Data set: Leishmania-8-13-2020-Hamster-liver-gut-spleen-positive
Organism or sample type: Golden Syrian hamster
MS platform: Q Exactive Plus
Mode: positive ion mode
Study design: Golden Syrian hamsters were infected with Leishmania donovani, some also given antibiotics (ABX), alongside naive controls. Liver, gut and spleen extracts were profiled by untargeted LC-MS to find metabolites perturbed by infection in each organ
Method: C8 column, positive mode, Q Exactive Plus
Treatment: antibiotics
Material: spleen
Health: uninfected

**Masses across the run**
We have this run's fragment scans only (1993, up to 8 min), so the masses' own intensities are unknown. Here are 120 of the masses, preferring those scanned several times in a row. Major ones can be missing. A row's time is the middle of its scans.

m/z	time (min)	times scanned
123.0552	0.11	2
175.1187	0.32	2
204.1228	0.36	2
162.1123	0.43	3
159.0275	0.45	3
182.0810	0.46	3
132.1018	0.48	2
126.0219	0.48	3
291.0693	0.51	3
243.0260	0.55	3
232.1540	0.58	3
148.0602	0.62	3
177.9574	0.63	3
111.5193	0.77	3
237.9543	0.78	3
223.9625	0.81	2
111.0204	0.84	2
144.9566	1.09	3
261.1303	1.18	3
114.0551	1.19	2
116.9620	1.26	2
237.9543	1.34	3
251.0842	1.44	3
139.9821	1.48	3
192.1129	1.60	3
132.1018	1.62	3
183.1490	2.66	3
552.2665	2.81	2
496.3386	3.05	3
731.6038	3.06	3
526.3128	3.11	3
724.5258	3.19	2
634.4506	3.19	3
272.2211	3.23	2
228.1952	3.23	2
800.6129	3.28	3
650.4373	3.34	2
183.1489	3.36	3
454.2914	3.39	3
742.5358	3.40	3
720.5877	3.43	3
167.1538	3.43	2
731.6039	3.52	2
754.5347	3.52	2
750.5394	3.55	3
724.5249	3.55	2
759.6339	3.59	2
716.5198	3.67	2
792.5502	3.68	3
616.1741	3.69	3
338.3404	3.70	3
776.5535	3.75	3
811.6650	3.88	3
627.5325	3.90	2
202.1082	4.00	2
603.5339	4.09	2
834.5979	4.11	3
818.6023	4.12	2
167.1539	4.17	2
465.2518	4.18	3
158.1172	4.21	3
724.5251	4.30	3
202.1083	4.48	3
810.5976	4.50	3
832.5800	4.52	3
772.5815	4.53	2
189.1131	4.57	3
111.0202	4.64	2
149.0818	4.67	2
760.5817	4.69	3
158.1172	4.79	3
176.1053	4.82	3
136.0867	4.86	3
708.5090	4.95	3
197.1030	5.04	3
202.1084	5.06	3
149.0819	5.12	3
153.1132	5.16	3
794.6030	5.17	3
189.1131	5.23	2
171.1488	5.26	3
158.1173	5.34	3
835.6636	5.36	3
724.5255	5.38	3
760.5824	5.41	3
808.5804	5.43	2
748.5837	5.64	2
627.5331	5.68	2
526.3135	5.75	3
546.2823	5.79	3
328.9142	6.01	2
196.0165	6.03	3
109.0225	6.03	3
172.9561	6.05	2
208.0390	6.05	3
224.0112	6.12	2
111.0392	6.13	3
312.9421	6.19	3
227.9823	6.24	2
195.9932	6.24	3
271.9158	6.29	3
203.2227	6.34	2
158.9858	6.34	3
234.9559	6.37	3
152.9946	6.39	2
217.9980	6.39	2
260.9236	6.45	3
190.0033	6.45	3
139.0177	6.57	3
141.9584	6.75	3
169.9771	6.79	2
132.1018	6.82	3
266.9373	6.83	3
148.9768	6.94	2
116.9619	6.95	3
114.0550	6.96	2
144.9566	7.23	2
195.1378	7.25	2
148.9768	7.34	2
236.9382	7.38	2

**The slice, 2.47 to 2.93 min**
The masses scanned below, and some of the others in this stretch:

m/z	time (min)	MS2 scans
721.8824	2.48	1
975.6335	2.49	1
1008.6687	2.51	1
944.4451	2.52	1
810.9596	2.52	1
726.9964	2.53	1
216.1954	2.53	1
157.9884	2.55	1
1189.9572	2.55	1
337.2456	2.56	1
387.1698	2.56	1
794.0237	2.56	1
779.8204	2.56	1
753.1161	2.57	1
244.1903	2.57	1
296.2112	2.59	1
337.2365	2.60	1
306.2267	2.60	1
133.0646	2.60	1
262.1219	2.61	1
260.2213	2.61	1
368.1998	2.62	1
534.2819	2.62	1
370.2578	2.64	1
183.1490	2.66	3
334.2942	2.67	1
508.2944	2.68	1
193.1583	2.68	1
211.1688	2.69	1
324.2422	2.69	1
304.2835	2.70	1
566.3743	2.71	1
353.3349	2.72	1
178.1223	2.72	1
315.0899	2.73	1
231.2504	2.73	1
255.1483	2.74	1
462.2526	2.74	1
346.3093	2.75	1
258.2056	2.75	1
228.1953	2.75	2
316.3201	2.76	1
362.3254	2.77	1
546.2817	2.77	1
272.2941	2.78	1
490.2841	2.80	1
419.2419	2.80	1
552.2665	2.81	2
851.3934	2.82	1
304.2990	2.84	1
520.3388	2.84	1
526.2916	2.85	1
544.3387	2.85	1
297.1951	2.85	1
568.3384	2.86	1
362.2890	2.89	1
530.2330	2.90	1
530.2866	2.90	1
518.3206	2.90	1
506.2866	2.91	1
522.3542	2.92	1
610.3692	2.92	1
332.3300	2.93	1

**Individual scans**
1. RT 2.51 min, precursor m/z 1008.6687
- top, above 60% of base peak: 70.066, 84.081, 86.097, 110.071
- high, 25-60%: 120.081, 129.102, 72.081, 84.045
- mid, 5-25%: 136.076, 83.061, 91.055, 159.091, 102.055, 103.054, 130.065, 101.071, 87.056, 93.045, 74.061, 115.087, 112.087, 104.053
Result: [2M+NH4]+ of C27H45NO7; a weak lead is Ser-CA, CC(CCC(=O)NC(CO)C(=O)O)C1CCC2C3C(O)CC4CC(O)CCC4(C)C3CC(O)C12C or something close to it. Another ion of the same compound would help confirm this.
Peak assignments:
159.091 C10H11N2+
136.076 C8H10NO+
130.065 C9H8N+
129.102 C6H13N2O+
120.081 C8H10N+
115.087 C5H11N2O+
112.087 C5H10N3+
110.071 C5H8N3+
103.054 C8H7+
102.055 C4H8NO2+
101.071 C4H9N2O+
93.045 C5H5N2+
91.055 C7H7+
87.056 C3H7N2O+
86.097 C5H12N+
84.081 C5H10N+
84.045 C4H6NO+
83.061 C4H7N2+
74.061 C3H8NO+
72.081 C4H10N+
70.066 C4H8N+

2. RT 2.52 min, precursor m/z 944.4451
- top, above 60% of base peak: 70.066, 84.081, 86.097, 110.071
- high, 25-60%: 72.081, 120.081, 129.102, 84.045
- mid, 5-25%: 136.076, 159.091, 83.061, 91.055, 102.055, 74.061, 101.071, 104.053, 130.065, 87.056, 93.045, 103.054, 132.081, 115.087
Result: By mass alone: 159.091 C10H11N2+, 132.081 C9H10N+, 130.065 C9H8N+, 120.081 C8H10N+, 115.087 C5H11N2O+, 110.071 C5H8N3+, 103.054 C8H7+, 102.055 C4H8NO2+, 101.071 C4H9N2O+, 93.045 C5H5N2+, 91.055 C7H7+, 87.056 C3H7N2O+, 86.097 C5H12N+, 84.081 C5H10N+, 84.045 C4H6NO+, 83.061 C4H7N2+, 74.061 C3H8NO+, 72.081 C4H10N+, 70.066 C4H8N+.

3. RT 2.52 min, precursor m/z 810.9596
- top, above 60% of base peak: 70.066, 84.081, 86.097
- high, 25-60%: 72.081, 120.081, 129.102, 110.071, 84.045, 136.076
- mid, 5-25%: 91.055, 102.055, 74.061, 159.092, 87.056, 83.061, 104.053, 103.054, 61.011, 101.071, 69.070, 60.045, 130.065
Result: By mass alone: 159.092 C10H11N2+, 130.065 C9H8N+, 120.081 C8H10N+, 110.071 C5H8N3+, 103.054 C8H7+, 102.055 C4H8NO2+, 101.071 C4H9N2O+, 91.055 C7H7+, 87.056 C3H7N2O+, 86.097 C5H12N+, 84.081 C5H10N+, 84.045 C4H6NO+, 83.061 C4H7N2+, 74.061 C3H8NO+, 72.081 C4H10N+, 70.066 C4H8N+, 69.070 C5H9+, 60.045 C2H6NO+.

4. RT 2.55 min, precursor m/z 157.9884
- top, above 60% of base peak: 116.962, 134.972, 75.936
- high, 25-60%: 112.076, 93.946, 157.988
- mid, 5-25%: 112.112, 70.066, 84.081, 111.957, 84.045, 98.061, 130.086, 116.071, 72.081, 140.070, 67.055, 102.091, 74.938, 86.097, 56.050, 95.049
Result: Unknown.

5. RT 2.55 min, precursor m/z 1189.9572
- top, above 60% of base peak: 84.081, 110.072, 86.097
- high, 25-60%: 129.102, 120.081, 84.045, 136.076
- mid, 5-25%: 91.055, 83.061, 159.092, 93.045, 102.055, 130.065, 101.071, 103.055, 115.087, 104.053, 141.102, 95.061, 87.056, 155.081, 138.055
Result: By mass alone: 159.092 C10H11N2+, 130.065 C9H8N+, 120.081 C8H10N+, 115.087 C5H11N2O+, 110.072 C5H8N3+, 103.055 C8H7+, 102.055 C4H8NO2+, 101.071 C4H9N2O+, 95.061 C5H7N2+, 93.045 C5H5N2+, 91.055 C7H7+, 87.056 C3H7N2O+, 86.097 C5H12N+, 84.081 C5H10N+, 84.045 C4H6NO+, 83.061 C4H7N2+.

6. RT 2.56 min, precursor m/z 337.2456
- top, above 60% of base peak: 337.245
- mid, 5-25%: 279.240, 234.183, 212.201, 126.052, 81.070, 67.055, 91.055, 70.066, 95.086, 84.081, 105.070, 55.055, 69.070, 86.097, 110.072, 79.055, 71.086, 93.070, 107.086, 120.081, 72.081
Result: [M+Na]+ of C17H34N2O3; best candidate, uncertain: 2-[3-(decanoylamino)propyl-dimethylazaniumyl]acetate, CCCCCCCCCC(=O)NCCC[N+](C)(C)CC(=O)[O-]. Another ion of the same compound would help confirm this.
Peak assignments:
337.245 precursor
279.240 C15H32N2NaO+ (C2H2O2 lost)
234.183 C13H25NNaO+
212.201 C13H26NO+
126.052 C4H9NNaO2+
120.081 C8H10N+
107.086 C8H11+
105.070 C8H9+
95.086 C7H11+
93.070 C7H9+
91.055 C7H7+
86.097 C5H12N+
84.081 C5H10N+
81.070 C6H9+
79.055 C6H7+
72.081 C4H10N+
71.086 C5H11+
70.066 C4H8N+
69.070 C5H9+
67.055 C5H7+
55.055 C4H7+

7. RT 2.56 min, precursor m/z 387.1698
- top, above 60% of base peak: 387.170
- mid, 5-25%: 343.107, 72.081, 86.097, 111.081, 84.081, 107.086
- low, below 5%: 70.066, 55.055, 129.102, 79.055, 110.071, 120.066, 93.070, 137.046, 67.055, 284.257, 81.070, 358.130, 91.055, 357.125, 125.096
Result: Tentative composition C24H23N2O3+.
Peak assignments:
387.170 precursor
357.125 C22H17N2O3+ (C2H6 lost)
343.107 C21H15N2O3+ (C3H8 lost)
129.102 C6H13N2O+
125.096 C8H13O+
120.066 C4H10NO3+
111.081 C7H11O+
107.086 C8H11+
93.070 C7H9+
91.055 C7H7+
86.097 C5H12N+
84.081 C5H10N+
81.070 C6H9+
79.055 C6H7+
72.081 C4H10N+
70.066 C4H8N+
67.055 C5H7+
55.055 C4H7+
Ranked candidates for C24H22N2O3 [M+H]+:
0.40 CCN(CC)c1ccc2c(c1)Oc1ccc(N)cc1C21OC(=O)c2ccccc21
0.60 none of these

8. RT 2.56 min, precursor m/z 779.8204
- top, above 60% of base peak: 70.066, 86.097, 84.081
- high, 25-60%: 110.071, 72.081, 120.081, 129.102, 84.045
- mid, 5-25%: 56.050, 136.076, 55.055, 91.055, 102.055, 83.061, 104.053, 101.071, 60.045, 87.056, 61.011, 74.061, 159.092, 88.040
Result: By mass alone: 159.092 C10H11N2+, 120.081 C8H10N+, 110.071 C5H8N3+, 102.055 C4H8NO2+, 101.071 C4H9N2O+, 91.055 C7H7+, 88.040 C3H6NO2+, 87.056 C3H7N2O+, 86.097 C5H12N+, 84.081 C5H10N+, 84.045 C4H6NO+, 83.061 C4H7N2+, 74.061 C3H8NO+, 72.081 C4H10N+, 70.066 C4H8N+, 60.045 C2H6NO+, 56.050 C3H6N+, 55.055 C4H7+.

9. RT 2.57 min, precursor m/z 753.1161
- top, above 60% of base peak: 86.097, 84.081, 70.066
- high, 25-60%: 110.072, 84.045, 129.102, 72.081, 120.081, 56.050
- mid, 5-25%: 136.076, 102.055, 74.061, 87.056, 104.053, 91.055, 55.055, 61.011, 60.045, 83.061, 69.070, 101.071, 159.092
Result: By mass alone: 159.092 C10H11N2+, 120.081 C8H10N+, 110.072 C5H8N3+, 102.055 C4H8NO2+, 101.071 C4H9N2O+, 91.055 C7H7+, 87.056 C3H7N2O+, 86.097 C5H12N+, 84.081 C5H10N+, 84.045 C4H6NO+, 83.061 C4H7N2+, 74.061 C3H8NO+, 72.081 C4H10N+, 70.066 C4H8N+, 69.070 C5H9+, 60.045 C2H6NO+, 56.050 C3H6N+, 55.055 C4H7+.

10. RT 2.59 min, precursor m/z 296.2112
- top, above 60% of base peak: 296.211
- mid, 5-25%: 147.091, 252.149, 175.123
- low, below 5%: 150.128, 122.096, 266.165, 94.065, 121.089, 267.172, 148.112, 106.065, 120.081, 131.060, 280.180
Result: C19H26N3+; most likely C19H25N3 as [M+H]+. No structure assigned.
Peak assignments:
296.211 precursor
175.123 C11H15N2+
150.128 C10H16N+
148.112 C10H14N+
147.091 C9H11N2+
122.096 C8H12N+
120.081 C8H10N+
106.065 C7H8N+
94.065 C6H8N+
Ranked candidates for C19H25N3 [M+H]+:
0.17 CCNc1ccc(C(=N)c2ccc(N(CC)CC)cc2)cc1 (in silico)
0.11 CCN(CC)c1ccc(C(=N)c2ccc(N(C)C)cc2)cc1
0.72 none of these

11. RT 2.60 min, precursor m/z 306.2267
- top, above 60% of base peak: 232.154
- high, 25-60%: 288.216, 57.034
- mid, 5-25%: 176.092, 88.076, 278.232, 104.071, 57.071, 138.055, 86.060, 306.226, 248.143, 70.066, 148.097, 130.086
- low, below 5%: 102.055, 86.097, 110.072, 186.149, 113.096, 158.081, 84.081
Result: C15H32NO5+; most likely C15H31NO5 as [M+H]+. No structure assigned.
Peak assignments:
306.226 precursor
288.216 C15H30NO4+ (H2O lost)
232.154 C11H22NO4+ (C4H10O lost)
176.092 C7H14NO4+
148.097 C6H14NO3+
138.055 C7H8NO2+
130.086 C6H12NO2+
104.071 C4H10NO2+
102.055 C4H8NO2+
88.076 C4H10NO+
86.097 C5H12N+
86.060 C4H8NO+
70.066 C4H8N+
57.071 C4H9+
57.034 C3H5O+
Ranked candidates for C15H31NO5 [M+H]+:
0.14 CCCCOCC(O)CN(C=O)CC(O)COCCCC (in silico)
0.86 none of these

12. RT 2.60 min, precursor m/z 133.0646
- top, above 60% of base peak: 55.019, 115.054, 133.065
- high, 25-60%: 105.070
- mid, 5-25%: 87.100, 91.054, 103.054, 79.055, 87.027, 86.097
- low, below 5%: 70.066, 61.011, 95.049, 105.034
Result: cinnamaldehyde, C9H8O, [M+H]+, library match (level 2). SMILES O=CC=Cc1ccccc1. (Phenylpropanoids and polyketides / Cinnamaldehydes).
Peak assignments:
133.065 precursor
115.054 C9H7+ (H2O lost)
105.070 C8H9+ (CO lost)
105.034 C7H5O+ (C2H4 lost)
103.054 C8H7+ (CH2O lost)
95.049 C6H7O+ (C3H2 lost)
91.054 C7H7+ benzyl/tropylium
79.055 C6H7+ from *c1ccccc1
55.019 C3H3O+ (C6H6 lost)

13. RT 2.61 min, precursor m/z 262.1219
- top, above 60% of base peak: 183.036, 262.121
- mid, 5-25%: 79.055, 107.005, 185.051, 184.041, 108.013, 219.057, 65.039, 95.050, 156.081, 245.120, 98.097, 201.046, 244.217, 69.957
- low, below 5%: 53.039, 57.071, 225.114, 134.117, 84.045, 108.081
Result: By mass alone: 156.081 C11H10N+, 98.097 C6H12N+, 95.050 C6H7O+, 79.055 C6H7+, 65.039 C5H5+.

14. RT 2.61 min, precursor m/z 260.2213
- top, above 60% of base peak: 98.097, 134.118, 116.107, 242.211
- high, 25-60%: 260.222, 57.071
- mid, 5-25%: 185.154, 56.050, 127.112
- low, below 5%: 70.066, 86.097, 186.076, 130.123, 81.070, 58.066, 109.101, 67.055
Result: Ion formula C14H30NO3+; adduct and structure open. Likely class: Fatty Acyls.
Peak assignments:
260.222 precursor
242.211 C14H28NO2+ (H2O lost)
185.154 C11H21O2+ (C3H9NO lost)
134.118 C6H16NO2+
127.112 C8H15O+
116.107 C6H14NO+
98.097 C6H12N+
86.097 C5H12N+
70.066 C4H8N+
57.071 C4H9+
56.050 C3H6N+

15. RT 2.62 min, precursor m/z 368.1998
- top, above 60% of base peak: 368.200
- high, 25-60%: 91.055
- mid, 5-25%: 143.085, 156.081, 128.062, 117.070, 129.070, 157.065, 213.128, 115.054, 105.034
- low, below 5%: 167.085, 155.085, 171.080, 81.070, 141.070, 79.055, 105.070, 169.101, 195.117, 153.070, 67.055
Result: Tentative composition C26H26NO+.
Peak assignments:
368.200 precursor
213.128 C15H17O+
195.117 C15H15+
171.080 C12H11O+
169.101 C13H13+
167.085 C13H11+
157.065 C11H9O+
156.081 C11H10N+
155.085 C12H11+
153.070 C12H9+
143.085 C11H11+
141.070 C11H9+
129.070 C10H9+
128.062 C10H8+•
117.070 C9H9+
115.054 C9H7+
105.070 C8H9+
105.034 C7H5O+
91.055 C7H7+
81.070 C6H9+
79.055 C6H7+
67.055 C5H7+

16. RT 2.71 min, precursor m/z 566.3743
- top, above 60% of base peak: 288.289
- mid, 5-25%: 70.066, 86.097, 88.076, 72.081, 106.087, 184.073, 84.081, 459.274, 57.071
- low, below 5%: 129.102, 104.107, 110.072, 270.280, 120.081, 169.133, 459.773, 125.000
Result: By mass alone: 106.087 C4H12NO2+, 88.076 C4H10NO+, 86.097 C5H12N+, 84.081 C5H10N+, 72.081 C4H10N+, 70.066 C4H8N+, 57.071 C4H9+.

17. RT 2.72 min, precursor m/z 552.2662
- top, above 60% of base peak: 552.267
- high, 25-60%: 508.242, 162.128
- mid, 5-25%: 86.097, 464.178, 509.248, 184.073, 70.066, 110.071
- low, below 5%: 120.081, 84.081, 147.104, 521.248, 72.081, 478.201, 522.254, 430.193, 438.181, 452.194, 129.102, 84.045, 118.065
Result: By mass alone: 162.128 C11H16N+, 120.081 C8H10N+, 110.071 C5H8N3+, 86.097 C5H12N+, 84.081 C5H10N+, 72.081 C4H10N+, 70.066 C4H8N+.

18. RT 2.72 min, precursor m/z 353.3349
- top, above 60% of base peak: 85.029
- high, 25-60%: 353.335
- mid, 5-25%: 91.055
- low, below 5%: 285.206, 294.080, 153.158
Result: By mass alone: 91.055 C7H7+, 85.029 C4H5O2+.

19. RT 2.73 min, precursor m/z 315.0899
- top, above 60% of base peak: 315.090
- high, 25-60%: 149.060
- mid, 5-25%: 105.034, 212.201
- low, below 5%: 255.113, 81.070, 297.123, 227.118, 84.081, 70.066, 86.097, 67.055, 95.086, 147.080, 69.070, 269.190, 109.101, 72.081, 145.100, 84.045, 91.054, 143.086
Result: By mass alone: 143.086 C11H11+, 109.101 C8H13+, 95.086 C7H11+, 91.054 C7H7+, 86.097 C5H12N+, 84.081 C5H10N+, 84.045 C4H6NO+, 81.070 C6H9+, 72.081 C4H10N+, 70.066 C4H8N+, 69.070 C5H9+, 67.055 C5H7+.

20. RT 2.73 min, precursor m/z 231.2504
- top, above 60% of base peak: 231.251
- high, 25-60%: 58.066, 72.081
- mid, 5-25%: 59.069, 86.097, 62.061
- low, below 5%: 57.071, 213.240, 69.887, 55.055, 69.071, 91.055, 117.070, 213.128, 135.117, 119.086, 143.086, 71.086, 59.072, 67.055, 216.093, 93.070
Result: C14H32NO+; most likely C14H31NO as [M+H]+. No structure assigned. What was isolated is the M+1 isotope of that ion.

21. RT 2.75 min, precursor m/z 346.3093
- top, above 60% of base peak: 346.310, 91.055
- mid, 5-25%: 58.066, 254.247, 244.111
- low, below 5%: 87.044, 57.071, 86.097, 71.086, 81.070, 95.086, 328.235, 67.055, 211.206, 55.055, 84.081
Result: [M]+ of C23H40NO; a weak lead is CC(=O)CCCCCCCCCCCC[N+](C)(C)Cc1ccccc1 or something close to it. Likely class: Benzene and substituted derivatives.
Peak assignments:
346.310 precursor
254.247 C16H32NO+ (C7H8 lost)
91.055 C7H7+
58.066 C3H8N+
57.071 C4H9+

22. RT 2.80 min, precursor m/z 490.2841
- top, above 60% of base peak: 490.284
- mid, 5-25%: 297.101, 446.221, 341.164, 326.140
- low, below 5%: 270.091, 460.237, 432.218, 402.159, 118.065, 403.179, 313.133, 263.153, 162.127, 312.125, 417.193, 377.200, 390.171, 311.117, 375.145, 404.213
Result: By mass alone: 162.127 C11H16N+, 118.065 C8H8N+.

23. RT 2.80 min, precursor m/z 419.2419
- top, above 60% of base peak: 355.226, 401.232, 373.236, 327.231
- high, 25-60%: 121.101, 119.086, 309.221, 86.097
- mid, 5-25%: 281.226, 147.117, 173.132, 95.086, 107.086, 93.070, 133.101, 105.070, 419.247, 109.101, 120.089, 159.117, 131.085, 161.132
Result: By mass alone: 173.132 C13H17+, 161.132 C12H17+, 159.117 C12H15+, 147.117 C11H15+, 133.101 C10H13+, 131.085 C10H11+, 121.101 C9H13+, 119.086 C9H11+, 109.101 C8H13+, 107.086 C8H11+, 105.070 C8H9+, 95.086 C7H11+, 93.070 C7H9+, 86.097 C5H12N+.

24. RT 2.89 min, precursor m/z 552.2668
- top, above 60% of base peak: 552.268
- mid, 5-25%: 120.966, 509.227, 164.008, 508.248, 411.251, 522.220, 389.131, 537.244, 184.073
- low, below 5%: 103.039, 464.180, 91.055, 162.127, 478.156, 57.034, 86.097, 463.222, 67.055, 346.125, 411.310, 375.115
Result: Ion formula C26H44NNaO8P+; adduct and structure open. Likely class: Glycerophospholipids. Another ion of the same compound would help confirm this.
Peak assignments:
552.268 precursor
509.227 C24H39NaO8P+ (C2H5N lost)
464.180 C21H32NNaO7P+ (C5H12O lost)
463.222 C23H37NaO6P+ (C3H7NO2 lost)
411.251 C24H36NaO4+
164.008 C2H8NNaO4P+
162.127 C11H16N+
103.039 C4H7O3+
91.055 C7H7+
86.097 C5H12N+
67.055 C5H7+
57.034 C3H5O+

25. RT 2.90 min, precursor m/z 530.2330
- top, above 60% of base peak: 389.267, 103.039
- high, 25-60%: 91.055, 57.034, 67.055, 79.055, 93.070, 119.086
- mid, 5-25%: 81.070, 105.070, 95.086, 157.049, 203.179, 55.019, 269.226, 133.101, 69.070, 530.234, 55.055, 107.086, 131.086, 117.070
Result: By mass alone: 133.101 C10H13+, 131.086 C10H11+, 119.086 C9H11+, 117.070 C9H9+, 107.086 C8H11+, 105.070 C8H9+, 103.039 C4H7O3+, 95.086 C7H11+, 93.070 C7H9+, 91.055 C7H7+, 81.070 C6H9+, 79.055 C6H7+, 69.070 C5H9+, 67.055 C5H7+, 57.034 C3H5O+, 55.055 C4H7+, 55.019 C3H3O+. Candidate ion formulas, none certain: C23H36N3O11+, score 0.37.

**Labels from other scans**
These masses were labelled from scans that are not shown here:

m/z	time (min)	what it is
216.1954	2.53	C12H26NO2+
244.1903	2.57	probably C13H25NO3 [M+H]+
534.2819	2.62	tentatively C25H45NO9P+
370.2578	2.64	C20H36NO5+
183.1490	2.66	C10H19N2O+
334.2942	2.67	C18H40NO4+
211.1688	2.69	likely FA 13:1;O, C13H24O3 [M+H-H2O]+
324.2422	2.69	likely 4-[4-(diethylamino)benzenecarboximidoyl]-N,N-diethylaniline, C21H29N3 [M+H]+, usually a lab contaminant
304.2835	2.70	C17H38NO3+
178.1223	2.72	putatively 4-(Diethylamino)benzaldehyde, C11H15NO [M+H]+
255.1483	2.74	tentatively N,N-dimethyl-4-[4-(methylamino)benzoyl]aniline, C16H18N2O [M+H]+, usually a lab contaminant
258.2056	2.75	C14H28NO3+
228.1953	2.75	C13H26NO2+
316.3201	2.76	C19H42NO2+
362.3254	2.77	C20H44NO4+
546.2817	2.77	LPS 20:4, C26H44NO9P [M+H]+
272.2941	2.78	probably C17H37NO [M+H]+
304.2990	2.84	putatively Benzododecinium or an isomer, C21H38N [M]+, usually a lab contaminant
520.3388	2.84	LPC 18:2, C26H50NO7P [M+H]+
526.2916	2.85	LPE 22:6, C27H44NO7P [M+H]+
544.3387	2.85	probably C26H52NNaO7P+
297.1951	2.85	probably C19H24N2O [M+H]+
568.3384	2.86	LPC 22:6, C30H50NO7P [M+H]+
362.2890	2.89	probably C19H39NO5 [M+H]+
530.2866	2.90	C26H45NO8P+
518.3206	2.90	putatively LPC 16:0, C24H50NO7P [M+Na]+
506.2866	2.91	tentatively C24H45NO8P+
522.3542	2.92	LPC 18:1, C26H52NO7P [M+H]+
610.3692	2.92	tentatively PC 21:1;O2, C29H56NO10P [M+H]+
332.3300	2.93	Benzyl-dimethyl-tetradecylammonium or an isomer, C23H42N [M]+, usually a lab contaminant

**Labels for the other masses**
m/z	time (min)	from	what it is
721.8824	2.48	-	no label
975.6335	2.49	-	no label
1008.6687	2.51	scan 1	tentatively Ser-CA or an isomer, C27H45NO7 [2M+NH4]+
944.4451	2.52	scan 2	no label
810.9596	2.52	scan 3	no label
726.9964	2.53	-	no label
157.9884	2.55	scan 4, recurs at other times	no label (perhaps background, or a peak's tail)
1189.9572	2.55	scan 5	no label
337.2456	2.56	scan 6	tentatively 2-[3-(decanoylamino)propyl-dimethylazaniumyl]acetate, C17H34N2O3 [M+Na]+, usually a lab contaminant
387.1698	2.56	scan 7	tentatively C24H23N2O3+
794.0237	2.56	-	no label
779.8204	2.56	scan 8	no label
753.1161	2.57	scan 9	no label
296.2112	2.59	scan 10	probably C19H25N3 [M+H]+
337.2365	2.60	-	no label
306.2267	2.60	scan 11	probably C15H31NO5 [M+H]+
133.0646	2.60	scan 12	putatively cinnamaldehyde, C9H8O [M+H]+
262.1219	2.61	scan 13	no label
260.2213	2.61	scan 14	C14H30NO3+
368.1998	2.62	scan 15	tentatively C26H26NO+
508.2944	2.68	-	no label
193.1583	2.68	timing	probably [M+H-2H2O]+ of the molecule that gives 211.1688 (likely FA 13:1;O)
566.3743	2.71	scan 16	no label
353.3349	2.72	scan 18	no label
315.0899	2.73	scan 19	no label
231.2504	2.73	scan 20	perhaps an isotope peak of C14H32NO+
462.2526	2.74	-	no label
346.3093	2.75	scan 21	tentatively CC(=O)CCCCCCCCCCCC[N+](C)(C)Cc1ccccc1 or an isomer, C23H40NO [M]+, usually a lab contaminant
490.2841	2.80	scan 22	no label
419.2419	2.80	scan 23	no label
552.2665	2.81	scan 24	probably C26H44NNaO8P+
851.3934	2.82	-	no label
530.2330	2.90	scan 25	no label

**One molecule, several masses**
- At 2.69 min, 2 masses probably come from one molecule, likely FA 13:1;O (C13H24O3): 211.1688 [M+H-H2O]+ and 193.1583 [M+H-2H2O]+.